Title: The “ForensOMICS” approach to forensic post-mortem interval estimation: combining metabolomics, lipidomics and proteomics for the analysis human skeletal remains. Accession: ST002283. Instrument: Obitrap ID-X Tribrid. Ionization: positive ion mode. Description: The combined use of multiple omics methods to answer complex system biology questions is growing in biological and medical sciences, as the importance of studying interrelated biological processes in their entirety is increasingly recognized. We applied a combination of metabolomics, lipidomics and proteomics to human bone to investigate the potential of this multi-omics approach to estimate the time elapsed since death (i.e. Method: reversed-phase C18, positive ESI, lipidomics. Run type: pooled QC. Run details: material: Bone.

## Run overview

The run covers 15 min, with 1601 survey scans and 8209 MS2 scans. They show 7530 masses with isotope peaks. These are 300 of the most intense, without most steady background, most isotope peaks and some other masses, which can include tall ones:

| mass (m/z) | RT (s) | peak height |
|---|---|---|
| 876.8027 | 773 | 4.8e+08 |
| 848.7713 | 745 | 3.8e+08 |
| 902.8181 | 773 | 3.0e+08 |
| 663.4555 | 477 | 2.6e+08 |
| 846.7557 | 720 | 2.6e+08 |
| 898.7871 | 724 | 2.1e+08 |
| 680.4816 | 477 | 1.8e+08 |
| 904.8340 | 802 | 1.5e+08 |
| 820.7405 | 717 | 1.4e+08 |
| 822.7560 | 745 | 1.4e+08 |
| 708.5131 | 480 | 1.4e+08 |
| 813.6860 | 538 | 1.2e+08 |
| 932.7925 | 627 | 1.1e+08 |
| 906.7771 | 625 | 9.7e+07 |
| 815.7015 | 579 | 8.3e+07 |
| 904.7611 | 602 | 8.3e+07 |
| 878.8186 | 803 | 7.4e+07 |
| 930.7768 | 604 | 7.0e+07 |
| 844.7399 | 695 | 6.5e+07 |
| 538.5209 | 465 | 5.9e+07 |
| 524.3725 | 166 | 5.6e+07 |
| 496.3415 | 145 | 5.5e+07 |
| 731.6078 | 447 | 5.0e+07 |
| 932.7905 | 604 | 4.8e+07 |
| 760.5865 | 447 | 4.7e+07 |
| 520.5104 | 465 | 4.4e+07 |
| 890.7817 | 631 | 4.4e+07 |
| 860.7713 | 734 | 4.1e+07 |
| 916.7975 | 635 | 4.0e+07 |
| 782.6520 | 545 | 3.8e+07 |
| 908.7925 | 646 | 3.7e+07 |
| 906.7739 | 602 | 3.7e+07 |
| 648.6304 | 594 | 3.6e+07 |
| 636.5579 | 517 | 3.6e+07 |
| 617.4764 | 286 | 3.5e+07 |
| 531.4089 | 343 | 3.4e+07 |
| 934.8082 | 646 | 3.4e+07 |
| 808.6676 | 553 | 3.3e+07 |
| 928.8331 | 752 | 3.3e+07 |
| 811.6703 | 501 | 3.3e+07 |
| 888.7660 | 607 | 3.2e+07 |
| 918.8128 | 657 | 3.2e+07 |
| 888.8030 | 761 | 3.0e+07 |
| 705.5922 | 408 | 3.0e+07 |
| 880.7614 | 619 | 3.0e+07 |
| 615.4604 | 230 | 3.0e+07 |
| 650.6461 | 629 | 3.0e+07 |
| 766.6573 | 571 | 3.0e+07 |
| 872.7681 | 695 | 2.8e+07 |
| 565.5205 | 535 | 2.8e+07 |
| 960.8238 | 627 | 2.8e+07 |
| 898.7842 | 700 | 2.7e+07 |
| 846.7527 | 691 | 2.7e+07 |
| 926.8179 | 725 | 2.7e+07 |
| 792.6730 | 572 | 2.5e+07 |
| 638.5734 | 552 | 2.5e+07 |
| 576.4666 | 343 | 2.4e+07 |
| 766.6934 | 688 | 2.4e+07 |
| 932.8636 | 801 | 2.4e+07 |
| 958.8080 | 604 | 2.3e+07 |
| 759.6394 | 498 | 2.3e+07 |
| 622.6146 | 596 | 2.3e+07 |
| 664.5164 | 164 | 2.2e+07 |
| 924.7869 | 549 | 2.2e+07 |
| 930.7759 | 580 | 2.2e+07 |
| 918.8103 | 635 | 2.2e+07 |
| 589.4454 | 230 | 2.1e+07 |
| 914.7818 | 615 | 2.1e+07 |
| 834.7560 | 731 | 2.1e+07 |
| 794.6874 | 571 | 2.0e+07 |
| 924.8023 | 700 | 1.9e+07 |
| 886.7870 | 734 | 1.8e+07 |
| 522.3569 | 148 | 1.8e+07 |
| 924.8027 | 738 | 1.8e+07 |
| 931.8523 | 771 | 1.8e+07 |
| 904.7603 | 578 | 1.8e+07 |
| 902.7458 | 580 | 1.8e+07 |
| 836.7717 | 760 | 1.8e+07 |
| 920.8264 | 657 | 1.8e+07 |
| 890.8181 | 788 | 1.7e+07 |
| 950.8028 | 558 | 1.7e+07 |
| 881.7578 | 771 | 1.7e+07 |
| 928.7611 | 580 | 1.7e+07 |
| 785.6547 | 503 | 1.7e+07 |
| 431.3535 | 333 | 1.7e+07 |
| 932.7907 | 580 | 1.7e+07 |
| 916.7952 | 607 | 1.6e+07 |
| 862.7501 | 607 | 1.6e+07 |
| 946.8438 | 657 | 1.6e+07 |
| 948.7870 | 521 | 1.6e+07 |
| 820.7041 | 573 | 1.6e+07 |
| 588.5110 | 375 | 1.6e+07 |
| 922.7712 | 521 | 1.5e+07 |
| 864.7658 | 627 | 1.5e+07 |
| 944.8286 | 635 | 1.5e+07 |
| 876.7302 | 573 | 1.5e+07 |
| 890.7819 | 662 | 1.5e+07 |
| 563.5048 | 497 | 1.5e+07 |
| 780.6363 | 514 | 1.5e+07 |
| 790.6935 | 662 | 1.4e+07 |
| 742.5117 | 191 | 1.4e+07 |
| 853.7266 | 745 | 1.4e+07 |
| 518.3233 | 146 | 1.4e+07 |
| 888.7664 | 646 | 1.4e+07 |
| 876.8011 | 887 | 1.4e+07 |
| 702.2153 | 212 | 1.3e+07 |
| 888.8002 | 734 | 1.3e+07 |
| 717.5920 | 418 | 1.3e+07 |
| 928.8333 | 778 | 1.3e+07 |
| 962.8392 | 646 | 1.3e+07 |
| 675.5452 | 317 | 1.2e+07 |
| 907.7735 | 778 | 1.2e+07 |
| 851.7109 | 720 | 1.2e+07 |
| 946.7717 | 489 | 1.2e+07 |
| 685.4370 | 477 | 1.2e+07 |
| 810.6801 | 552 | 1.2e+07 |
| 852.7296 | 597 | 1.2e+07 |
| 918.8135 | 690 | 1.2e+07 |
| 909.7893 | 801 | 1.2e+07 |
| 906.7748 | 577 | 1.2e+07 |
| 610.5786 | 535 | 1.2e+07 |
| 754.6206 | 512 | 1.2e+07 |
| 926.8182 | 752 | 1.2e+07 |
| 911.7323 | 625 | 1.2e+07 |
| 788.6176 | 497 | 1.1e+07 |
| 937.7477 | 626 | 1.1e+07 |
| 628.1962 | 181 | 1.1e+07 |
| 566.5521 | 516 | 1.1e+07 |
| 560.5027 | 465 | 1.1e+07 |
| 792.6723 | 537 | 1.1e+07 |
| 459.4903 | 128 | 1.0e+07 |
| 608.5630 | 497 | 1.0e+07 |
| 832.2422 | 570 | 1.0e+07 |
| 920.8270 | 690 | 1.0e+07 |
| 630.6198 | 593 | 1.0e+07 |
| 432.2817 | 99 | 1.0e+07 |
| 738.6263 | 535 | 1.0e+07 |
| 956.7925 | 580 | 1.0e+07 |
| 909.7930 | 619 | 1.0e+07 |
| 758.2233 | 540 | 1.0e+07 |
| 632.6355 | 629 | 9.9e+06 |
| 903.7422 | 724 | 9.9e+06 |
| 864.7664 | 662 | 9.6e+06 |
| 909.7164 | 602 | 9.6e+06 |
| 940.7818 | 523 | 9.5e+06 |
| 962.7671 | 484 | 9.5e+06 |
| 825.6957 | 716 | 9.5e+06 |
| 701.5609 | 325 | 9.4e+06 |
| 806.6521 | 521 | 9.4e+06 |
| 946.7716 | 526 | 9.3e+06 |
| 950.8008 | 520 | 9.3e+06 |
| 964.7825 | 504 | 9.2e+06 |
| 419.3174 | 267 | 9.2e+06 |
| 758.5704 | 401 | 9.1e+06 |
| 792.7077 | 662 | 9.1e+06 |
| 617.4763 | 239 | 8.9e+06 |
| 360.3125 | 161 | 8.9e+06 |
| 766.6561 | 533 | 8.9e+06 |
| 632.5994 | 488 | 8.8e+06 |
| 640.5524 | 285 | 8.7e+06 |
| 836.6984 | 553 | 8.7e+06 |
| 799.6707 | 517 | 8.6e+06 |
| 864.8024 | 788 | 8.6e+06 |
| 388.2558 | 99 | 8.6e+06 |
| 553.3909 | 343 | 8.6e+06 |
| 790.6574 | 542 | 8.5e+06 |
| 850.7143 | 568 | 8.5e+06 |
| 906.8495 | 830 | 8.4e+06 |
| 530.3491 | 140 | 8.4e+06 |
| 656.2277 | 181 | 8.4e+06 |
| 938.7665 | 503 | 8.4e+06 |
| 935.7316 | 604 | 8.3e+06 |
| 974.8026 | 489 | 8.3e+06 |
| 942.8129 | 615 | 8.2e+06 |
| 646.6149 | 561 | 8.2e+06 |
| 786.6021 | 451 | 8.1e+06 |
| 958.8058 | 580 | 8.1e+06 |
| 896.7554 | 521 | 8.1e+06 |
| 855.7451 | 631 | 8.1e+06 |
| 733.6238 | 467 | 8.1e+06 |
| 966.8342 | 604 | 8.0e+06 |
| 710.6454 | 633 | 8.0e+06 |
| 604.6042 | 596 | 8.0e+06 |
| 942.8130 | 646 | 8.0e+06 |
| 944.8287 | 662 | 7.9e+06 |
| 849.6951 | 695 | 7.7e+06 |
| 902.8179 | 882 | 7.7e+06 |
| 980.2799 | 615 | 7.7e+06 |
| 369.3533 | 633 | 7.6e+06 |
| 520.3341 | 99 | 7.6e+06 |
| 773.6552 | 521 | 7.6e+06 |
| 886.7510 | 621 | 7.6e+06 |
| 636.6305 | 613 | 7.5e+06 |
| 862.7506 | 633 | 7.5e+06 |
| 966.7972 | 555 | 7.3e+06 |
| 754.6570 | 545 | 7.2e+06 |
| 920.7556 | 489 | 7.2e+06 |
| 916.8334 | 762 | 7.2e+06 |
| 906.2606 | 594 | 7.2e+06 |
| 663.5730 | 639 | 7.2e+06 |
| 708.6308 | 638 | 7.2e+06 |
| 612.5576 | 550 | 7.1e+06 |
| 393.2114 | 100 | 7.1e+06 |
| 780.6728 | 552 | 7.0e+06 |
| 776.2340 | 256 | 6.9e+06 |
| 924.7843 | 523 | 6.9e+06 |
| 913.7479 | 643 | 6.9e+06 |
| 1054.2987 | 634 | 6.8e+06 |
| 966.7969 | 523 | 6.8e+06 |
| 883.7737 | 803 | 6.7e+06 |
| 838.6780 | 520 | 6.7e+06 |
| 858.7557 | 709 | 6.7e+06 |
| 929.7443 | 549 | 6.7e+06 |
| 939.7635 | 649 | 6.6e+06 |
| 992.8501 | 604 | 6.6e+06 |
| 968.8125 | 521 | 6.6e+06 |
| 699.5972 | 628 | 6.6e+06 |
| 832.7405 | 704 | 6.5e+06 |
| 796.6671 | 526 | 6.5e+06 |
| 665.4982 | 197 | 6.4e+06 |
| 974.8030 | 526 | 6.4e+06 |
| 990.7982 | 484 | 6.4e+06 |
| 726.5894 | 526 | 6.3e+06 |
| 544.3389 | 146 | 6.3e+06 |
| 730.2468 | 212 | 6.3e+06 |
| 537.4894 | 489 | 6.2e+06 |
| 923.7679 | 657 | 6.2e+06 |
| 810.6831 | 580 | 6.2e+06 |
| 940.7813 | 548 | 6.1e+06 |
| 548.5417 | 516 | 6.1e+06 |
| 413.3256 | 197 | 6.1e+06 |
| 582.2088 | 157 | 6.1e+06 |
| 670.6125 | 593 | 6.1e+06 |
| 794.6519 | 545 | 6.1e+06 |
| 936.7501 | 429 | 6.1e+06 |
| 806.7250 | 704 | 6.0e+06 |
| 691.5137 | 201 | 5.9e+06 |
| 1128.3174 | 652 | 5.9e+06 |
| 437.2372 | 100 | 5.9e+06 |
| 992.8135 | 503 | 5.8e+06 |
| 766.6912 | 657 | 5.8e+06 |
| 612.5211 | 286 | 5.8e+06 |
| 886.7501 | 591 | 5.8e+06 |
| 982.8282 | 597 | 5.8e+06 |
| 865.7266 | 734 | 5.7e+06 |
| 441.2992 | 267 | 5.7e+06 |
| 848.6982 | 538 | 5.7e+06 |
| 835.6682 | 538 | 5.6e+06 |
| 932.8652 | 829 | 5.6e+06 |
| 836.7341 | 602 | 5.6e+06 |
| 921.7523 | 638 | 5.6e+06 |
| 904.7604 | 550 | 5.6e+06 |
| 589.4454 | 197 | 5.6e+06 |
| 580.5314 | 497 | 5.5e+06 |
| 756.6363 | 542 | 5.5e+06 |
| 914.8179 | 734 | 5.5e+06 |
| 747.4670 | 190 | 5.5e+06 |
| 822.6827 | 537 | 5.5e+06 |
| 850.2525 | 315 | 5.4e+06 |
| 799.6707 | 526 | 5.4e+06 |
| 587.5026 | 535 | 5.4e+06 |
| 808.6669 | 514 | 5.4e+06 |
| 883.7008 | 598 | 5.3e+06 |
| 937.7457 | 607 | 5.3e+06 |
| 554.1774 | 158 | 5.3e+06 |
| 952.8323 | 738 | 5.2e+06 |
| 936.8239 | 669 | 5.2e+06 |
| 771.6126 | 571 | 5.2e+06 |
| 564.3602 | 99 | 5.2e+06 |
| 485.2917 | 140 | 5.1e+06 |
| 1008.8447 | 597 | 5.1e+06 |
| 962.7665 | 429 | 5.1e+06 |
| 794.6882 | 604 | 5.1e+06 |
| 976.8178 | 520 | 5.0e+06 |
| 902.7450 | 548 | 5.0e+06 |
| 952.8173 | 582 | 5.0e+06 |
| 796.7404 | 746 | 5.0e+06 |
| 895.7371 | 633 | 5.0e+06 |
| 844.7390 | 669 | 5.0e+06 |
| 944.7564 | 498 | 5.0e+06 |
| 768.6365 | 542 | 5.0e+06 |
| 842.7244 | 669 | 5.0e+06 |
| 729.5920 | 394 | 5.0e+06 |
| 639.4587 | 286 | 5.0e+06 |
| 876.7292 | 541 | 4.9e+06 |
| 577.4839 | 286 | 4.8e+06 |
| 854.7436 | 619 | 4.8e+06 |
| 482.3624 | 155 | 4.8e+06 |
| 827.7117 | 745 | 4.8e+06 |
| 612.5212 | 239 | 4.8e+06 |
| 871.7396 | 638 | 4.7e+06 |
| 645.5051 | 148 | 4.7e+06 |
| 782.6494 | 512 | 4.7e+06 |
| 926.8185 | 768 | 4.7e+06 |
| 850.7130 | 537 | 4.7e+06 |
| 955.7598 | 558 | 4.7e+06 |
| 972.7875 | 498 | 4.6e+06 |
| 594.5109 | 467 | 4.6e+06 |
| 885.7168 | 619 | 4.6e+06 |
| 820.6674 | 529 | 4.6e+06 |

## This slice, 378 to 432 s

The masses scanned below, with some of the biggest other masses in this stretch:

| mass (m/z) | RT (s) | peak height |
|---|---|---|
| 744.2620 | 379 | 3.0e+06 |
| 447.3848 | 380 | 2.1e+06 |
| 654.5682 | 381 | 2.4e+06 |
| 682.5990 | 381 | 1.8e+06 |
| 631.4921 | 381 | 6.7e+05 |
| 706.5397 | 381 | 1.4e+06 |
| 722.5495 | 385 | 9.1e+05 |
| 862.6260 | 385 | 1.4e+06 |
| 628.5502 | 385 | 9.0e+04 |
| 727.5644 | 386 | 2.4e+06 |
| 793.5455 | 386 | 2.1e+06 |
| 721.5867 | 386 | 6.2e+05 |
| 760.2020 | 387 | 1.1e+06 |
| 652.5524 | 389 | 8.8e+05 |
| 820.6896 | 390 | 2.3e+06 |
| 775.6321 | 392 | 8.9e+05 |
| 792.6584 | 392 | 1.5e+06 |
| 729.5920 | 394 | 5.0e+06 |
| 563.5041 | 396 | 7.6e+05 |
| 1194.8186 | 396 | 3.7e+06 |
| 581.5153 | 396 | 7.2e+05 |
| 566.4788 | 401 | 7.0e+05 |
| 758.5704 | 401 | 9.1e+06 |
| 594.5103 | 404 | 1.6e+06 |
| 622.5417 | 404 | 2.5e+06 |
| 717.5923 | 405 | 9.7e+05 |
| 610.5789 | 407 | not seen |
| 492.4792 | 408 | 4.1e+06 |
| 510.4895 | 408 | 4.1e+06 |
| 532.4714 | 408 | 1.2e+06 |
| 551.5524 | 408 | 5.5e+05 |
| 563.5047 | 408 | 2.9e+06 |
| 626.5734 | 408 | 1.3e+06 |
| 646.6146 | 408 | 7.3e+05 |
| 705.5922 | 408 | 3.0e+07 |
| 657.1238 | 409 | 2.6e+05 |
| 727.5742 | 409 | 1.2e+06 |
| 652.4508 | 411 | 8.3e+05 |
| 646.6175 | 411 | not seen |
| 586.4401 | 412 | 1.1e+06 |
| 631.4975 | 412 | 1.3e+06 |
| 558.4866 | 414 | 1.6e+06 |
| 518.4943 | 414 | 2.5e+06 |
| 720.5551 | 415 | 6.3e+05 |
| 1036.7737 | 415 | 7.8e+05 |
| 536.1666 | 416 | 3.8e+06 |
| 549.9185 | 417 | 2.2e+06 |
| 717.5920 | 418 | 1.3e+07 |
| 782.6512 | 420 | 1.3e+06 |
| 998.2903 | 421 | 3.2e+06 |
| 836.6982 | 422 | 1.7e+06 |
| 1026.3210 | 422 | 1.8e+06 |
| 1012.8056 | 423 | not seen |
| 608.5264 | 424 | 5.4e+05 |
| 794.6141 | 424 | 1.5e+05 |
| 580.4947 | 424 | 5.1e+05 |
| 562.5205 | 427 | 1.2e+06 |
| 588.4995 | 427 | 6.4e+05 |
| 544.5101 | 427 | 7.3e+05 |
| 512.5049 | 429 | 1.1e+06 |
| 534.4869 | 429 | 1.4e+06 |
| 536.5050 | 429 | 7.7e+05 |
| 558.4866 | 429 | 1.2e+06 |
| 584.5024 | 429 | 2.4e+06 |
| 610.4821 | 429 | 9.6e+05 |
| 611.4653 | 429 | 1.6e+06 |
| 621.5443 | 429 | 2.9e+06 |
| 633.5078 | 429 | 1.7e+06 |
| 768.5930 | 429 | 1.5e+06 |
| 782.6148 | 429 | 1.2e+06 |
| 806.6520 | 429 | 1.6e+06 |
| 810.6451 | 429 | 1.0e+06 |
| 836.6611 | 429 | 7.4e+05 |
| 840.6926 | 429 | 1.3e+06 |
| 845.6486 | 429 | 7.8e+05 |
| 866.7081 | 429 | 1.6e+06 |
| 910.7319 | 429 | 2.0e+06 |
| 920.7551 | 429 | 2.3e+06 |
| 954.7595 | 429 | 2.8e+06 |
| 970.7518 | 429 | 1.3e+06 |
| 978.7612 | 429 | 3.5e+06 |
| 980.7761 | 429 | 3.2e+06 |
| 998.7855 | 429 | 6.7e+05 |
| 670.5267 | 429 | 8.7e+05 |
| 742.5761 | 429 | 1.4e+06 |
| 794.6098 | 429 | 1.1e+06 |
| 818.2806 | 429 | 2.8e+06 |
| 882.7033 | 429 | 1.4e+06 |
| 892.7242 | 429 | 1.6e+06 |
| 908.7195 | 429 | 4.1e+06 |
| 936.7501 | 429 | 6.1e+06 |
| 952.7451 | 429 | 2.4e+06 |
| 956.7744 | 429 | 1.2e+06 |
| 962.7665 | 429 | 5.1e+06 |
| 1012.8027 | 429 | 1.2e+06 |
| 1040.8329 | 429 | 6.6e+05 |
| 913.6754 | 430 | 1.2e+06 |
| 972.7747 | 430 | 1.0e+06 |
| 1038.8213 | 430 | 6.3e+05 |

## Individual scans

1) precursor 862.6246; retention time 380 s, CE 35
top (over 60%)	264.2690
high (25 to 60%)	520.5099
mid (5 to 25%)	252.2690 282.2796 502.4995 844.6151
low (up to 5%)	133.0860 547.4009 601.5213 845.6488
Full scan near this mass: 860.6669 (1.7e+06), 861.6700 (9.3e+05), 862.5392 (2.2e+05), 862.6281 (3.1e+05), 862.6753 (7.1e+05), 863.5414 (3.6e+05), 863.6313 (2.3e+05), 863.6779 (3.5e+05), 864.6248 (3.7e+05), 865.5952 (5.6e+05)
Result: C46H88NO13+; most likely C46H87NO13 as [M+H]+. No structure assigned.
Fragment ions: 252.2690 C17H34N+ | 264.2690 C18H34N+ | 282.2796 C18H36NO+ | 502.4995 C34H64NO+ | 520.5099 C34H66NO2+ | 844.6151 C46H86NO12+

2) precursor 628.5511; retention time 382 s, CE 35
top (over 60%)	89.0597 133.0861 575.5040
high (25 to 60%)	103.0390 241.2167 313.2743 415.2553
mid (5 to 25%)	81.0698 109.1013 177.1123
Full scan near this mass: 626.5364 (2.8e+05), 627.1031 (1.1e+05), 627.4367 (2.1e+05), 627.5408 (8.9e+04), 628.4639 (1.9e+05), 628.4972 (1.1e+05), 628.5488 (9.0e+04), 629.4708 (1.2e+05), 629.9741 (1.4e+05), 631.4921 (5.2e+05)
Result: Tentative composition C37H74NO6+. The spectrum may be mixed.
Fragment ions: 81.0698 C6H9+ | 103.0390 C4H7O3+ | 109.1013 C8H13+ | 241.2167 C15H29O2+ | 313.2743 C19H37O3+ | 575.5040 C37H67O4+

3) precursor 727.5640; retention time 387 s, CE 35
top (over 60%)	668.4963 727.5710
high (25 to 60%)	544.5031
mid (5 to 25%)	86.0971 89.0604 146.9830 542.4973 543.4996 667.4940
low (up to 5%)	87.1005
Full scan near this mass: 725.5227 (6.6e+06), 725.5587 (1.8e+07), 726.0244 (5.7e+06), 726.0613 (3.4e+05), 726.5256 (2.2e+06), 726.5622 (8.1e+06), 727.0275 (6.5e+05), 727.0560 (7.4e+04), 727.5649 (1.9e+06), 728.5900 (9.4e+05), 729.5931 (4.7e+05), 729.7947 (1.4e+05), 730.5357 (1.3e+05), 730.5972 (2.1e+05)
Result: By mass alone: 89.0604 C4H9O2+, 86.0971 C5H12N+.

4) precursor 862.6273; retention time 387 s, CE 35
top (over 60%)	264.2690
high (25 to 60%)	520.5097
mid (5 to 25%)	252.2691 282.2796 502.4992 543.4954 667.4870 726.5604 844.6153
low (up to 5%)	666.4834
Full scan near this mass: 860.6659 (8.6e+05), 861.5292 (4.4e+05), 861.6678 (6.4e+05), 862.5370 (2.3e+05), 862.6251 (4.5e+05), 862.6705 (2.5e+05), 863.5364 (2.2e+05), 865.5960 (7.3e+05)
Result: C46H88NO13+; most likely C46H87NO13 as [M+H]+. No structure assigned. Class: Sphingolipids.
Fragment ions: 252.2691 C17H34N+ | 264.2690 C18H34N+ | 282.2796 C18H36NO+ | 502.4992 C34H64NO+ | 520.5097 C34H66NO2+ | 844.6153 C46H86NO12+

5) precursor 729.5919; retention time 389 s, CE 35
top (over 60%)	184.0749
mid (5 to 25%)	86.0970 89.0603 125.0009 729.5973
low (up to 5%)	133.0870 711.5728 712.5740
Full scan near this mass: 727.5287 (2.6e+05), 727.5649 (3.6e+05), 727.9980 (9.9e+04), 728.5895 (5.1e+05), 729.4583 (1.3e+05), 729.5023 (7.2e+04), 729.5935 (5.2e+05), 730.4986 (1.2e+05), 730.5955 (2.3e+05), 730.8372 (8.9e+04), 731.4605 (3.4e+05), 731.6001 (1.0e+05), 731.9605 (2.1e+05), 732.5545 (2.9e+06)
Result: [M+H]+ of SM 36:2;O2, C41H81N2O6P (rule-based lipid annotation).
Fragment ions: 86.0970 C5H12N+ | 125.0009 C2H6O4P+ | 184.0749 C12H10NO+ | 729.5973 C41H82N2O6P+ precursor

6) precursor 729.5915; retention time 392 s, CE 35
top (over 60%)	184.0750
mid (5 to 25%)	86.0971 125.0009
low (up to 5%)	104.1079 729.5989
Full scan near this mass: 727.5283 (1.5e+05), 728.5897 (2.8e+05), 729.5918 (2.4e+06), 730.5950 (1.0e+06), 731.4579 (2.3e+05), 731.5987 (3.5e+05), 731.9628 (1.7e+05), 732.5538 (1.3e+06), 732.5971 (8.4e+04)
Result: C41H82N2O6P+; most likely C41H81N2O6P as [M+H]+. No structure assigned. Class: Sphingolipids.
Fragment ions: 86.0971 C5H12N+ | 125.0009 C2H6O4P+ | 184.0750 C12H10NO+ | 729.5989 C41H82N2O6P+ precursor

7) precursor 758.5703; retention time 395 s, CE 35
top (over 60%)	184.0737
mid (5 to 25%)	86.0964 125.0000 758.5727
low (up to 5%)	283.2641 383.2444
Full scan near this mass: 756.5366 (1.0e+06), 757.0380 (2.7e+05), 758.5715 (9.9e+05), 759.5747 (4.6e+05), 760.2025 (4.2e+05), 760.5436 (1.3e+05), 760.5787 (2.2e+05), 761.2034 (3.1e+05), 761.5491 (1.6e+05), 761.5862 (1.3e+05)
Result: Fragments are those of a phosphatidylcholine. Mass fits PC 34:2, C42H80NO8P, as [M+H]+.
Fragment ions: 86.0964 C5H12N+ | 125.0000 C2H6O4P+ | 184.0737 C5H15NO4P+ | 758.5727 C42H81NO8P+ precursor

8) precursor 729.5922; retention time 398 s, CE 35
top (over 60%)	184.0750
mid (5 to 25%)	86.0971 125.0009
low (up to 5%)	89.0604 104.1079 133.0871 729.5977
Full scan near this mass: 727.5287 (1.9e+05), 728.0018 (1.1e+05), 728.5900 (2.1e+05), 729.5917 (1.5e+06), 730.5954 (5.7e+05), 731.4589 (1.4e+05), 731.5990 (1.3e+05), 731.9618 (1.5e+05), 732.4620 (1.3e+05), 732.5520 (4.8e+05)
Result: [M+H]+ of SM 36:2;O2, C41H81N2O6P.
Fragment ions: 86.0971 C5H12N+ | 184.0750 C12H10NO+ | 729.5977 C41H82N2O6P+ precursor

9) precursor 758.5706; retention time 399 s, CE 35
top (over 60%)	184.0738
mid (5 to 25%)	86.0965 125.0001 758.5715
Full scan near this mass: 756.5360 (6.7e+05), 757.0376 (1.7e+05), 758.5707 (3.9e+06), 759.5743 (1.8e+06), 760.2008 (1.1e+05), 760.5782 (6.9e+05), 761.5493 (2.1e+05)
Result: [M+H]+ of PC 34:2, C42H80NO8P.
Fragment ions: 86.0965 C5H12N+ | 125.0001 C2H6O4P+ | 184.0738 C5H15NO4P+ | 758.5715 C42H81NO8P+ precursor

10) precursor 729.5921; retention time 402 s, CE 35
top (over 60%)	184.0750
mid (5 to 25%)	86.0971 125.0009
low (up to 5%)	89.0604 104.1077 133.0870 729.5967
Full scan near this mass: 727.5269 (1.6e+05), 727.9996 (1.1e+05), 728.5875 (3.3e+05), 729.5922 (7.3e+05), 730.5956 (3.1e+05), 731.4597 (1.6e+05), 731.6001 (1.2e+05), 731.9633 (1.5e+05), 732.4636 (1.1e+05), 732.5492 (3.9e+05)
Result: [M+H]+ of SM 36:2;O2, C41H81N2O6P.
Fragment ions: 86.0971 C5H12N+ | 125.0009 C2H6O4P+ | 184.0750 C12H10NO+ | 729.5967 C41H82N2O6P+ precursor

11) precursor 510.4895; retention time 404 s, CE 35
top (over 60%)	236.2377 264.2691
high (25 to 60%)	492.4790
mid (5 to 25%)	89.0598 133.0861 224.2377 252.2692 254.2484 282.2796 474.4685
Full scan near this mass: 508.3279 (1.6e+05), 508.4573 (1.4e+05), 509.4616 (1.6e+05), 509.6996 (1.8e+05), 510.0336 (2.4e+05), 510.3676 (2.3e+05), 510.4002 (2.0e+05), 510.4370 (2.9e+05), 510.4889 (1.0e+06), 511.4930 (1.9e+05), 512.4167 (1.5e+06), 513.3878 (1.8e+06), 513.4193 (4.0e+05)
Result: Level 3: Cer 32:1;O2 | C32H63NO3 | [M+H]+.
Fragment ions: 224.2377 C15H30N+ | 236.2377 C16H30N+ | 252.2692 C17H34N+ | 254.2484 C16H32NO+ | 264.2691 C18H34N+ | 282.2796 C18H36NO+ | 474.4685 C32H60NO+ | 492.4790 C32H62NO2+

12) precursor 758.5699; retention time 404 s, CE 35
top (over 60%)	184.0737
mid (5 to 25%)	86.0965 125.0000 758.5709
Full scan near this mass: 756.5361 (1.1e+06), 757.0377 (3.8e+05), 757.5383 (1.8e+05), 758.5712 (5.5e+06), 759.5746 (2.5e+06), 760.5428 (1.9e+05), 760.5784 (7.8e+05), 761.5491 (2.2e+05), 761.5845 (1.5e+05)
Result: [M+H]+ of PC 34:2, C42H80NO8P.
Fragment ions: 86.0965 C5H12N+ | 125.0000 C2H6O4P+ | 184.0737 C5H15NO4P+ | 758.5709 C42H81NO8P+ precursor

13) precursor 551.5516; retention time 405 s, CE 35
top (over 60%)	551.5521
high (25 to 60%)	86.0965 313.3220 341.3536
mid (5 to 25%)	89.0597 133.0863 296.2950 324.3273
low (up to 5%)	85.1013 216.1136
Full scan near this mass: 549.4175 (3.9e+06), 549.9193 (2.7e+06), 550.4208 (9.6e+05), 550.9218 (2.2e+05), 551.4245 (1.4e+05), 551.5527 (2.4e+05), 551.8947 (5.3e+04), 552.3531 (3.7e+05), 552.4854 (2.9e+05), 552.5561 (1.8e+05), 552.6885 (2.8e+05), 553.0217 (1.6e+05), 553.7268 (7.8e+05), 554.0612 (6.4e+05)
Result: C35H71N2O2+; most likely C35H70N2O2 as [M+H]+. No structure assigned. Class: Fatty Acyls.
Structure candidates for C35H70N2O2 [M+H]+, most likely first: CCCCCCCCCCCCCCCC(=O)NCCCCCNC(=O)CCCCCCCCCCCCC (in silico) 18% | something else 82%
Fragment ions: 85.1013 C6H13+ | 86.0965 C5H12N+ | 296.2950 C19H38NO+ | 313.3220 C19H41N2O+ | 324.3273 C21H42NO+ | 341.3536 C21H45N2O+ | 551.5521 C35H71N2O2+ precursor

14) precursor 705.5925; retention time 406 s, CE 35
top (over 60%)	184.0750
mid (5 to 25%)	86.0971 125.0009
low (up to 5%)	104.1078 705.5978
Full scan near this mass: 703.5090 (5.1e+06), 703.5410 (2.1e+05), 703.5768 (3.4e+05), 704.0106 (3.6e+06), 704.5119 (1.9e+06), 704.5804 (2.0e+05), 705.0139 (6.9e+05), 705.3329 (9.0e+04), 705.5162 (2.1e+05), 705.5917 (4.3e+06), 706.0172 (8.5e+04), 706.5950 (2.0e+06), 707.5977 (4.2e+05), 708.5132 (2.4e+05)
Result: Composition C39H82N2O6P+; not identified further. Class: Sphingolipids.
Fragment ions: 86.0971 C5H12N+ | 125.0009 C2H6O4P+ | 184.0750 C12H10NO+ | 705.5978 C39H82N2O6P+ precursor

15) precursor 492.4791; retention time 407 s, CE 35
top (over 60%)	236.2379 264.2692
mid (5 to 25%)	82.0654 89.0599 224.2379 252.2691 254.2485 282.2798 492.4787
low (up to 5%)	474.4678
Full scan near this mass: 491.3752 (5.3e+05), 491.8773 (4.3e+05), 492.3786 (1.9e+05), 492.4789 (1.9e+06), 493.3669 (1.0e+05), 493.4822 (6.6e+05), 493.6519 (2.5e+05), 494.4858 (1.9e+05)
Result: Comes out with scan 11, and together they fit one molecule, C32H63NO3, as [M+H]+ there and [M+H-H2O]+ here. That would make the ion C32H62NO2+.
Fragment ions: 82.0654 C5H8N+ | 224.2379 C15H30N+ | 236.2379 C16H30N+ | 252.2691 C17H34N+ | 254.2485 C16H32NO+ | 264.2692 C18H34N+ | 282.2798 C18H36NO+ | 474.4678 C32H60NO+ | 492.4787 C32H62NO2+ precursor

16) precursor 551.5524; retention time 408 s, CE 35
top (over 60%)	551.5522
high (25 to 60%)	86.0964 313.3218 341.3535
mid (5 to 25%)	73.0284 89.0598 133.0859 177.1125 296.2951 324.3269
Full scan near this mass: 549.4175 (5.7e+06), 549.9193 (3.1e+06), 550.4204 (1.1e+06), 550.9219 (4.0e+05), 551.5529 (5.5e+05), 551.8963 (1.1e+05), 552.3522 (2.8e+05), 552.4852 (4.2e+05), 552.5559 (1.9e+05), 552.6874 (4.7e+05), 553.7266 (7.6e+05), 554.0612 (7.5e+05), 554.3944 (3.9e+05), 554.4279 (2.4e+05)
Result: C35H71N2O2+; most likely C35H70N2O2 as [M+H]+. No structure assigned. Class: Fatty Acyls.
Structure candidates for C35H70N2O2 [M+H]+, most likely first: CCCCCCCCCCCCCCCC(=O)NCCCCCNC(=O)CCCCCCCCCCCCC (in silico) 18% | something else 82%
Fragment ions: 73.0284 C3H5O2+ | 86.0964 C5H12N+ | 296.2951 C19H38NO+ | 313.3218 C19H41N2O+ | 324.3269 C21H42NO+ | 341.3535 C21H45N2O+ | 551.5522 C35H71N2O2+ precursor

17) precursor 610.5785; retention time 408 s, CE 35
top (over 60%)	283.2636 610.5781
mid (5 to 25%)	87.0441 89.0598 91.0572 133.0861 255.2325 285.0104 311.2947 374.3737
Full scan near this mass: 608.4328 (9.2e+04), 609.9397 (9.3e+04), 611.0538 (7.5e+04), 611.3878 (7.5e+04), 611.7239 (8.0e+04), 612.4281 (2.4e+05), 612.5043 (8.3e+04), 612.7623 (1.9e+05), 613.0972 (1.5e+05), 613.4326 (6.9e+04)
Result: Composition C38H76NO4+; not identified further.
Fragment ions: 87.0441 C4H7O2+ | 255.2325 C16H31O2+ | 283.2636 C18H35O2+ | 311.2947 C20H39O2+ | 610.5781 C38H76NO4+ precursor

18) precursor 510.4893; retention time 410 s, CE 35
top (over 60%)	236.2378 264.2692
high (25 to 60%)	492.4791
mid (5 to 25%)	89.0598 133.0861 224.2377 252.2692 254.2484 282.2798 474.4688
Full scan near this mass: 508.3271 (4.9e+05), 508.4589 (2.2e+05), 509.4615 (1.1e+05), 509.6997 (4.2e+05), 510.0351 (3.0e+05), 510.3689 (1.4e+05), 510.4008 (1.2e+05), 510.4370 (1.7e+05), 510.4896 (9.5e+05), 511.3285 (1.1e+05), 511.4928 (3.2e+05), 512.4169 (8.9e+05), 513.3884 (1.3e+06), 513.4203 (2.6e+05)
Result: [M+H]+ of Cer 32:1;O2, C32H63NO3 (rule-based lipid annotation).
Fragment ions: 224.2377 C15H30N+ | 236.2378 C16H30N+ | 252.2692 C17H34N+ | 254.2484 C16H32NO+ | 264.2692 C18H34N+ | 282.2798 C18H36NO+ | 474.4688 C32H60NO+ | 492.4791 C32H62NO2+

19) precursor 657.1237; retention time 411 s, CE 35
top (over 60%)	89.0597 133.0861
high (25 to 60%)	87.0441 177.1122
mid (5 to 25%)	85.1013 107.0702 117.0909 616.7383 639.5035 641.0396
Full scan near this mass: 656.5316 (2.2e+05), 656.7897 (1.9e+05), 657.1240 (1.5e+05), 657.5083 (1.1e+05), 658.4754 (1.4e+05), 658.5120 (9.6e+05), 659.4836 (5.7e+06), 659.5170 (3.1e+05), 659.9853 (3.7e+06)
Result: By mass alone: 117.0909 C6H13O2+, 107.0702 C4H11O3+, 89.0597 C4H9O2+, 87.0441 C4H7O2+, 85.1013 C6H13+. The spectrum may be mixed.

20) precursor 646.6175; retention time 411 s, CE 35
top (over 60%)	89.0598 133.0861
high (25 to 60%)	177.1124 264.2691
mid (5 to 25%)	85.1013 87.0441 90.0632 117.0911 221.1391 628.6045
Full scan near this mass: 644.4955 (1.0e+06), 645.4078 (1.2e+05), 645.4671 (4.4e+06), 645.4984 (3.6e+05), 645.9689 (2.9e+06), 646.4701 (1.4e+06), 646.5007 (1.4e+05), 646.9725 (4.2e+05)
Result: ceramide; Cer 18:1;O2/24:2; C42H79NO3; [M+H]+.
Fragment ions: 85.1013 C6H13+ | 87.0441 C4H7O2+ | 117.0911 C6H13O2+ | 264.2691 C18H34N+ | 628.6045 C42H78NO2+

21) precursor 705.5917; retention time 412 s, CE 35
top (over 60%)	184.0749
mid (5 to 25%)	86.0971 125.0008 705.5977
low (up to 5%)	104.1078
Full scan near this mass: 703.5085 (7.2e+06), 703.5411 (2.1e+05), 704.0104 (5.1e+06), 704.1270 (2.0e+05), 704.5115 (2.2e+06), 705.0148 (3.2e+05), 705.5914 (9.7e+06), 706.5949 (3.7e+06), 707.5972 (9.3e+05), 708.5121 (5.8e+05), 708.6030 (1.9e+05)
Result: Composition C39H82N2O6P+; not identified further. Class: Sphingolipids.
Fragment ions: 86.0971 C5H12N+ | 125.0008 C2H6O4P+ | 184.0749 C12H10NO+ | 705.5977 C39H82N2O6P+ precursor

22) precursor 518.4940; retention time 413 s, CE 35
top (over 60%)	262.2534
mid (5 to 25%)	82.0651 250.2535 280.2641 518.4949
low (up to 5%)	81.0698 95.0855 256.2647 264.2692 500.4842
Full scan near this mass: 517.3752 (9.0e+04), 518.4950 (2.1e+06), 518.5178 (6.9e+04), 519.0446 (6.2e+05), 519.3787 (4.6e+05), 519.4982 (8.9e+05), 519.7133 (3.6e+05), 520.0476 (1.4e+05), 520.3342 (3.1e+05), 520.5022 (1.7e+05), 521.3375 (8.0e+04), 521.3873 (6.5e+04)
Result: Composition C34H64NO2+; not identified further.
Fragment ions: 82.0651 C5H8N+ | 250.2535 C17H32N+ | 262.2534 C18H32N+ | 264.2692 C18H34N+ | 280.2641 C18H34NO+ | 518.4949 C34H64NO2+ precursor

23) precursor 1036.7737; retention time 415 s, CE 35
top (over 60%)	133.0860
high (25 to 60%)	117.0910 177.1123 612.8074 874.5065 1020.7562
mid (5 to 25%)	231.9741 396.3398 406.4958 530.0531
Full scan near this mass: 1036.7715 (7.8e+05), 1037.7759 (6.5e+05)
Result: By mass alone: 117.0910 C6H13O2+.

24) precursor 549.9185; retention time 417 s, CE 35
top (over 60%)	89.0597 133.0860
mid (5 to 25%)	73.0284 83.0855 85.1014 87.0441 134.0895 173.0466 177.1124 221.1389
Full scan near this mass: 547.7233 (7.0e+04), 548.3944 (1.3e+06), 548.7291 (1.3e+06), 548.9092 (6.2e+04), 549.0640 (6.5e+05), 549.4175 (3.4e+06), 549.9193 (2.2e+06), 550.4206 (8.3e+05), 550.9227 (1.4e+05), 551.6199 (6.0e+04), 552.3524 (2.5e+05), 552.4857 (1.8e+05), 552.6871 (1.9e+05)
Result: By mass alone: 89.0597 C4H9O2+, 87.0441 C4H7O2+, 85.1014 C6H13+, 83.0855 C6H11+, 73.0284 C3H5O2+. The spectrum may be mixed.

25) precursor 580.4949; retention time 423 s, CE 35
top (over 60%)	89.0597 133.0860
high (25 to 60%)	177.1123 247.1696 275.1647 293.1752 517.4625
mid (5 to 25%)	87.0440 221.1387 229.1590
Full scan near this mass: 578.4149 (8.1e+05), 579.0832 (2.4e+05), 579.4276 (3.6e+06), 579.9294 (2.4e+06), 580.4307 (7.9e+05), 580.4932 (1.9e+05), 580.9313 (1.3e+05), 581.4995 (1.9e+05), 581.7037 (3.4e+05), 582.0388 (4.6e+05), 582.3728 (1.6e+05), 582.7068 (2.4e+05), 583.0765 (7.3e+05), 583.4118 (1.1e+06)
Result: By mass alone: 89.0597 C4H9O2+, 87.0440 C4H7O2+. The spectrum may be mixed.

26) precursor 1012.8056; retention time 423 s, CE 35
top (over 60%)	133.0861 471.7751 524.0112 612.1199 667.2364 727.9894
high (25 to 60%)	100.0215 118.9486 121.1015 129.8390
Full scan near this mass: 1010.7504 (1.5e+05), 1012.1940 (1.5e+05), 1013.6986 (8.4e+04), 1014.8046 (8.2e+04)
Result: Tentative composition C58H110NO12+. This scan alone may not settle the call. Some main peaks are unassigned, so the spectrum may be mixed.

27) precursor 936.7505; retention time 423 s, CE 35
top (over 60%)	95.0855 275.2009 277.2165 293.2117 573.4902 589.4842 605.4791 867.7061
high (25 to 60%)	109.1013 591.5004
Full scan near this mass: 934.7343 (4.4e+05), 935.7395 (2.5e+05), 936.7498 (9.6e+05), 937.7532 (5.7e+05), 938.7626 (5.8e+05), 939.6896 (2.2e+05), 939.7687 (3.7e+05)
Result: Tentative composition C55H102NO10+.
Fragment ions: 95.0855 C7H11+ | 109.1013 C8H13+ | 275.2009 C18H27O2+ | 277.2165 C18H29O2+ | 293.2117 C18H29O3+ | 573.4902 C37H65O4+ | 589.4842 C37H65O5+ | 591.5004 C37H67O5+ | 605.4791 C37H65O6+

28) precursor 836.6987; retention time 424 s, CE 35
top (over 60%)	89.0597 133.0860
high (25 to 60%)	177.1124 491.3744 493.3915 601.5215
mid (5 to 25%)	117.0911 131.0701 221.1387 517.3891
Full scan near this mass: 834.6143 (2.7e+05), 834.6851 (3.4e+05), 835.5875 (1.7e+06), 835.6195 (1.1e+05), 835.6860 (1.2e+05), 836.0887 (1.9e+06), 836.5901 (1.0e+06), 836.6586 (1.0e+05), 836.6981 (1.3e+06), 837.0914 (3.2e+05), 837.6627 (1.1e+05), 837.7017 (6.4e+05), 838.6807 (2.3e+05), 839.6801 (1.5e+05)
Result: Tentative composition C50H94NO8+. The spectrum may be mixed.
Fragment ions: 117.0911 C6H13O2+ | 131.0701 C6H11O3+ | 491.3744 C30H51O5+ | 601.5215 C39H69O4+

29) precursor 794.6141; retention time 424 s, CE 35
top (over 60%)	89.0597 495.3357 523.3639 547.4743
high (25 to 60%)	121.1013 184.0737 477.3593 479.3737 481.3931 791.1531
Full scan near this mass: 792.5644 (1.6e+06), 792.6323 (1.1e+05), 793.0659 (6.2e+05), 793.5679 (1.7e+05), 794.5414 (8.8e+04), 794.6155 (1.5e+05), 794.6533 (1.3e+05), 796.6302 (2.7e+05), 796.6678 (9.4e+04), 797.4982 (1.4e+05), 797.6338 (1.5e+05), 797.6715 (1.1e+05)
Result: By mass alone: 121.1013 C9H13+, 89.0597 C4H9O2+. The spectrum may be mixed.

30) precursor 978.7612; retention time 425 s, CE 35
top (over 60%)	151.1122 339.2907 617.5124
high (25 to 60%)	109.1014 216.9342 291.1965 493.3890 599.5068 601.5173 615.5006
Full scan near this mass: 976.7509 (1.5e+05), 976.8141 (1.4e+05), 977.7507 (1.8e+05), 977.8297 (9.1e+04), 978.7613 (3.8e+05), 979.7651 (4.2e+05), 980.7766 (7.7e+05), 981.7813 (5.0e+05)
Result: By mass alone: 151.1122 C10H15O+, 109.1014 C8H13+.

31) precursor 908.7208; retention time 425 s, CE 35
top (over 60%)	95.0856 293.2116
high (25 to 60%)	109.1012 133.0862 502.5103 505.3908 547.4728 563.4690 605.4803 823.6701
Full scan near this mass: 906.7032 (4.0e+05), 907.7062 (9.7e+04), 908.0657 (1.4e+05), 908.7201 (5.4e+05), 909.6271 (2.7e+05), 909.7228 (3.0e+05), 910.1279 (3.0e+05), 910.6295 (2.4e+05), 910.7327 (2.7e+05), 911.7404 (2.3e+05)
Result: By mass alone: 109.1012 C8H13+, 95.0856 C7H11+.

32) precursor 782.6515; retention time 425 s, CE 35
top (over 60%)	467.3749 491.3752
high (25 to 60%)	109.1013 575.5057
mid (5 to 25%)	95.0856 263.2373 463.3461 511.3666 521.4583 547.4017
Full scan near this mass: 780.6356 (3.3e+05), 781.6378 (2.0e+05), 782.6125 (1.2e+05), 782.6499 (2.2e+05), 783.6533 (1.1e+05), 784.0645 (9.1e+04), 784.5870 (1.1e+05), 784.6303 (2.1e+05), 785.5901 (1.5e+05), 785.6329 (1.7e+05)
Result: Tentative composition C46H88NO8+.
Fragment ions: 95.0856 C7H11+ | 109.1013 C8H13+ | 263.2373 C18H31O+ | 467.3749 C28H51O5+ | 521.4583 C33H61O4+ | 575.5057 C37H67O4+

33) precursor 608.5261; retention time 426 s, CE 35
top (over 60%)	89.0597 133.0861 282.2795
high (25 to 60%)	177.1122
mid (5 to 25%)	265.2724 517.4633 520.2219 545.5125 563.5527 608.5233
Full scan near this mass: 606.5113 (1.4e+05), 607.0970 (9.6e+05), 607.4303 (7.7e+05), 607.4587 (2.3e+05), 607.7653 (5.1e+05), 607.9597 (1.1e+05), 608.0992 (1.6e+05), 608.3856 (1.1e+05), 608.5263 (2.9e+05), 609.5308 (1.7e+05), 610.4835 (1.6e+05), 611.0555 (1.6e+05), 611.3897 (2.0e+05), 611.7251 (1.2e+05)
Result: Tentative composition C37H70NO5+. The spectrum may be mixed.
Fragment ions: 282.2795 C18H36NO+ | 517.4633 C34H61O3+ | 608.5233 C37H70NO5+ precursor

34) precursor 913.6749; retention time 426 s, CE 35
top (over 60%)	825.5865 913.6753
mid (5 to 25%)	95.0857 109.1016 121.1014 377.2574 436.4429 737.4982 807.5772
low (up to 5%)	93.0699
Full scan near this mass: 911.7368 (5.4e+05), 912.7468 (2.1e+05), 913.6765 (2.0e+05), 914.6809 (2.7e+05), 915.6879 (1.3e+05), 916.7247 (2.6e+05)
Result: By mass alone: 121.1014 C9H13+, 109.1016 C8H13+, 95.0857 C7H11+, 93.0699 C7H9+.

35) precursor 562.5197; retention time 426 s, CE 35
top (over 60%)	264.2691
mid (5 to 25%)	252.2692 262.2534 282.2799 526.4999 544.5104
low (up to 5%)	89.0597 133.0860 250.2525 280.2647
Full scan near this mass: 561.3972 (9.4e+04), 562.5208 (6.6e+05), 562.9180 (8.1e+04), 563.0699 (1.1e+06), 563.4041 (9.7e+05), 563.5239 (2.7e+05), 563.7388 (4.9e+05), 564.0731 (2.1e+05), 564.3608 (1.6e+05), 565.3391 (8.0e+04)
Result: C36H68NO3+; most likely C36H67NO3 as [M+H]+. No structure assigned.
Fragment ions: 252.2692 C17H34N+ | 262.2534 C18H32N+ | 264.2691 C18H34N+ | 282.2799 C18H36NO+ | 526.4999 C36H64NO+ | 544.5104 C36H66NO2+

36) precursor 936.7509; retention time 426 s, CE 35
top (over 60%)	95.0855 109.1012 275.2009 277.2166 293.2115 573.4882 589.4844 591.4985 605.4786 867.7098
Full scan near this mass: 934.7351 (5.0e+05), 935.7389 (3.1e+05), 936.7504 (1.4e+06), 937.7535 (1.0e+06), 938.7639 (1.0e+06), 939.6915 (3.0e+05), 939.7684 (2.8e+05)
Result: Tentative composition C55H102NO10+.
Fragment ions: 95.0855 C7H11+ | 109.1012 C8H13+ | 275.2009 C18H27O2+ | 277.2166 C18H29O2+ | 293.2115 C18H29O3+ | 573.4882 C37H65O4+ | 589.4844 C37H65O5+ | 591.4985 C37H67O5+ | 605.4786 C37H65O6+

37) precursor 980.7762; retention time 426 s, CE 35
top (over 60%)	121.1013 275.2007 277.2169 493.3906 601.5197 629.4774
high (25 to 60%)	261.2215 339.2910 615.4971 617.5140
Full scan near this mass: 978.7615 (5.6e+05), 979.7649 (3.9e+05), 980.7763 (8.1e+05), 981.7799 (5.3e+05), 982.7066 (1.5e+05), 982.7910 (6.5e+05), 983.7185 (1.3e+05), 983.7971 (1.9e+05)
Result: By mass alone: 121.1013 C9H13+.

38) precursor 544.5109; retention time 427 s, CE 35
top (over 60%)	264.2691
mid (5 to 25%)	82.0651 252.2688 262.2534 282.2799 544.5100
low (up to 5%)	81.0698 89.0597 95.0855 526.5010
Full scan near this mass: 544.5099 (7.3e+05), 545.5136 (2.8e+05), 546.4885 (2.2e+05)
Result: Comes out with scan 35, and together they fit one molecule, C36H67NO3, as [M+H]+ there and [M+H-H2O]+ here. That would make the ion C36H66NO2+.
Fragment ions: 82.0651 C5H8N+ | 252.2688 C17H34N+ | 262.2534 C18H32N+ | 264.2691 C18H34N+ | 282.2799 C18H36NO+ | 544.5100 C36H66NO2+ precursor

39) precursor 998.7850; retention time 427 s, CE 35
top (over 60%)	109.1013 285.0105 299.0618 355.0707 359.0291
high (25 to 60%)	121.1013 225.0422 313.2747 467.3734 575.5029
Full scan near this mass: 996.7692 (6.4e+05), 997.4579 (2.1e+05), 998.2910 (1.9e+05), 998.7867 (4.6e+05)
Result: Reads as siloxane background ion. This scan alone may not settle the call.

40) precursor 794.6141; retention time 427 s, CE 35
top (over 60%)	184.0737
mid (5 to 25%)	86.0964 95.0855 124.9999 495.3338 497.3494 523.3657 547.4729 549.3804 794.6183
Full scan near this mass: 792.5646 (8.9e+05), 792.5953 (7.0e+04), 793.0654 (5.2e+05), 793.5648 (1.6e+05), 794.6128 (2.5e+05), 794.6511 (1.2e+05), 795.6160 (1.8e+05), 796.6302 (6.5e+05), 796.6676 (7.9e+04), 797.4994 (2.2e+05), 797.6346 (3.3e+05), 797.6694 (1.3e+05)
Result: By mass alone: 95.0855 C7H11+, 86.0964 C5H12N+.

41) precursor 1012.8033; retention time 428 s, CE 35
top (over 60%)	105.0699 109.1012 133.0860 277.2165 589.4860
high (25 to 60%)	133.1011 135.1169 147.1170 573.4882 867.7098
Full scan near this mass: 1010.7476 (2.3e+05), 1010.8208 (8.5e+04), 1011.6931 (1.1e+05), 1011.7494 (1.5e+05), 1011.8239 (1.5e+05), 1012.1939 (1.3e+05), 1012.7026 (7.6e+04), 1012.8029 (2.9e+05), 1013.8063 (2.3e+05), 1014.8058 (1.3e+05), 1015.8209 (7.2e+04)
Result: Tentative composition C58H110NO12+. This scan alone may not settle the call.
Fragment ions: 105.0699 C8H9+ | 109.1012 C8H13+ | 135.1169 C10H15+ | 147.1170 C11H15+ | 277.2165 C18H29O2+ | 573.4882 C37H65O4+

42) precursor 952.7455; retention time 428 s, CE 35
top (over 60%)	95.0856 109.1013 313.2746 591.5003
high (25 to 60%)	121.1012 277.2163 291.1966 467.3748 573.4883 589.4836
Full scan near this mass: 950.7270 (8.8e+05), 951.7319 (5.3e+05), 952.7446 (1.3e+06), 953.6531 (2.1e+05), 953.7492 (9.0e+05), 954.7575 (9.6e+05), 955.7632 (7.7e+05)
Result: By mass alone: 121.1012 C9H13+, 109.1013 C8H13+, 95.0856 C7H11+.

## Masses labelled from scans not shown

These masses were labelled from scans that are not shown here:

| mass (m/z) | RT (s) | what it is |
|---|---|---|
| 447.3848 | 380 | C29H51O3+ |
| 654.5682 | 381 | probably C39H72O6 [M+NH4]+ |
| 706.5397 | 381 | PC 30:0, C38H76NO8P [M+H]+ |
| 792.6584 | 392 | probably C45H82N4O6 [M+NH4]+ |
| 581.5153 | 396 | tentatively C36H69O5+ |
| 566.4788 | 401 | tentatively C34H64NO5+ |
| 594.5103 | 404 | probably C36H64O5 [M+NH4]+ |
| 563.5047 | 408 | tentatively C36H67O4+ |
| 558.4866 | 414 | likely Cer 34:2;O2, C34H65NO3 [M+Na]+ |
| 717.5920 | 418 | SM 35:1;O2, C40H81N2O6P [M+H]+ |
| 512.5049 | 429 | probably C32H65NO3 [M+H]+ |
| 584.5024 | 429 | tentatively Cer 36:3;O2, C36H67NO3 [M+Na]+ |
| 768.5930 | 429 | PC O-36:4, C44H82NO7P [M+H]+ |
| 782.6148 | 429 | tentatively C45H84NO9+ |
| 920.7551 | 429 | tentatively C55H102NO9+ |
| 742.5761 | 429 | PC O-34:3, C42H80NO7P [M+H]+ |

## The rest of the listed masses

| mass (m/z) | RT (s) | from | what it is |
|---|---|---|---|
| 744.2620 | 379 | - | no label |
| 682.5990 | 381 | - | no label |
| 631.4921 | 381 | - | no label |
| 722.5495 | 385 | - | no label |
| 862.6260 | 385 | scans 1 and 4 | probably C46H87NO13 [M+H]+ |
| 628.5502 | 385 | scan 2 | tentatively C37H74NO6+ (the spectrum may be mixed) |
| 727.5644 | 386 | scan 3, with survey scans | probably an isotope peak of 725.5582 |
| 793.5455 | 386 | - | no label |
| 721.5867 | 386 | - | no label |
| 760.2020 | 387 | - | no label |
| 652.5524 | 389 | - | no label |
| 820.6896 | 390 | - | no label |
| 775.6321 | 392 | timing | probably [M+H]+ of the molecule that gives 792.6584 (C45H82N4O6) |
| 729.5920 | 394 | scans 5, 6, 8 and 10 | SM 36:2;O2, C41H81N2O6P [M+H]+ |
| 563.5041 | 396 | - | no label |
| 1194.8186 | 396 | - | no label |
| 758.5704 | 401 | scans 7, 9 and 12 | PC 34:2, C42H80NO8P [M+H]+ |
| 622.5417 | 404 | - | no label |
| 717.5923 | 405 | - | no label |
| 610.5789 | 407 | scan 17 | C38H76NO4+ (not in the survey scan, so doubtful) |
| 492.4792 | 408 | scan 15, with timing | probably [M+H-H2O]+ of the molecule that gives 510.4895 (Cer 32:1;O2) |
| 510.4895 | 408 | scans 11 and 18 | Cer 32:1;O2, C32H63NO3 [M+H]+ |
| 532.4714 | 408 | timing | probably [M+Na]+ of the molecule that gives 510.4895 (Cer 32:1;O2) |
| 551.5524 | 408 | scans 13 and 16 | probably C35H70N2O2 [M+H]+ |
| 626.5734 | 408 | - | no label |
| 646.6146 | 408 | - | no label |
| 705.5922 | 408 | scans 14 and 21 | C39H82N2O6P+ |
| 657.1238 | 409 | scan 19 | no label |
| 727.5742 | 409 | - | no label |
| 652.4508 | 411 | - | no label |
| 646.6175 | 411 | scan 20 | Cer 18:1;O2/24:2, C42H79NO3 [M+H]+ (not in the survey scan, so doubtful) |
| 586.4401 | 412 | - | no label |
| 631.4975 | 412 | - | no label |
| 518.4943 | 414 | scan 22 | C34H64NO2+ |
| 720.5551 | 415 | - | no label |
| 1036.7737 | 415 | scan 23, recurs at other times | no label (perhaps background, or a peak's tail) |
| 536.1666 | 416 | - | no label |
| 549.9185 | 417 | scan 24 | no label |
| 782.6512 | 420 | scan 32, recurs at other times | tentatively C46H88NO8+ (perhaps background, or a peak's tail) |
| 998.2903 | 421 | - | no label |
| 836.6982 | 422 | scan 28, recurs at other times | tentatively C50H94NO8+ (the spectrum may be mixed) (perhaps background, or a peak's tail) |
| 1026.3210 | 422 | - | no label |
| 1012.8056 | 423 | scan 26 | tentatively C58H110NO12+ (the spectrum may be mixed) (not in the survey scan, so doubtful) |
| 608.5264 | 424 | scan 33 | tentatively C37H70NO5+ (the spectrum may be mixed) |
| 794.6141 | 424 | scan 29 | no label |
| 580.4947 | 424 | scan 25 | no label |
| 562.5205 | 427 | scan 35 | probably C36H67NO3 [M+H]+ |
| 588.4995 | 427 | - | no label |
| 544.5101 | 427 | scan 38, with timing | probably [M+H-H2O]+ of the molecule that gives 562.5205 (C36H67NO3) |
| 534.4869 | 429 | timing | probably [M+Na]+ of the molecule that gives 512.5049 (C32H65NO3) |
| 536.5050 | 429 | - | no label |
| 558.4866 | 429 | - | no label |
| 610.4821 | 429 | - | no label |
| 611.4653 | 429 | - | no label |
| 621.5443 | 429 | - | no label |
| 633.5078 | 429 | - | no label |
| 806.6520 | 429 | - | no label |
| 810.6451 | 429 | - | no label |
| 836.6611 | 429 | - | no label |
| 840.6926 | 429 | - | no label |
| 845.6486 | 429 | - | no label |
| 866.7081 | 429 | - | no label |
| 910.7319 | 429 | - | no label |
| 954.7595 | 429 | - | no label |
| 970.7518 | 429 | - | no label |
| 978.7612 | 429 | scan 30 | no label |
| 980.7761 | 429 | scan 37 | no label |
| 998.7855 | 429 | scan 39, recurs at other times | probably a siloxane background ion (perhaps background, or a peak's tail) |
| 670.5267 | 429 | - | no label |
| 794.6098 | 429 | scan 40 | no label |
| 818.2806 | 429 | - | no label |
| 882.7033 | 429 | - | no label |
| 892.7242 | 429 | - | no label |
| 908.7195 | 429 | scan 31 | no label |
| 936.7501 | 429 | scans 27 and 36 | tentatively C55H102NO10+ |
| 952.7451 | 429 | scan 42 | no label |
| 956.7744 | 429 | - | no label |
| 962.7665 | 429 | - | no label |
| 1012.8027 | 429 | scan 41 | tentatively C58H110NO12+ |
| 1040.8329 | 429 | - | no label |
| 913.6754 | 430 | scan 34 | no label |
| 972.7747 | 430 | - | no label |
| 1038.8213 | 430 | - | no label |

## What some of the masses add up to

- At 392 s, 2 masses probably come from one molecule, C45H82N4O6: 792.6584 [M+NH4]+ and 775.6321 [M+H]+.
- At 408 s, 3 masses probably come from one molecule, Cer 32:1;O2 (C32H63NO3): 510.4895 [M+H]+, 532.4714 [M+Na]+ and 492.4792 [M+H-H2O]+.
- At 427 s, 2 masses probably come from one molecule, C36H67NO3: 562.5205 [M+H]+ and 544.5101 [M+H-H2O]+.
- At 429 s, 2 masses probably come from one molecule, C32H65NO3: 512.5049 [M+H]+ and 534.4869 [M+Na]+.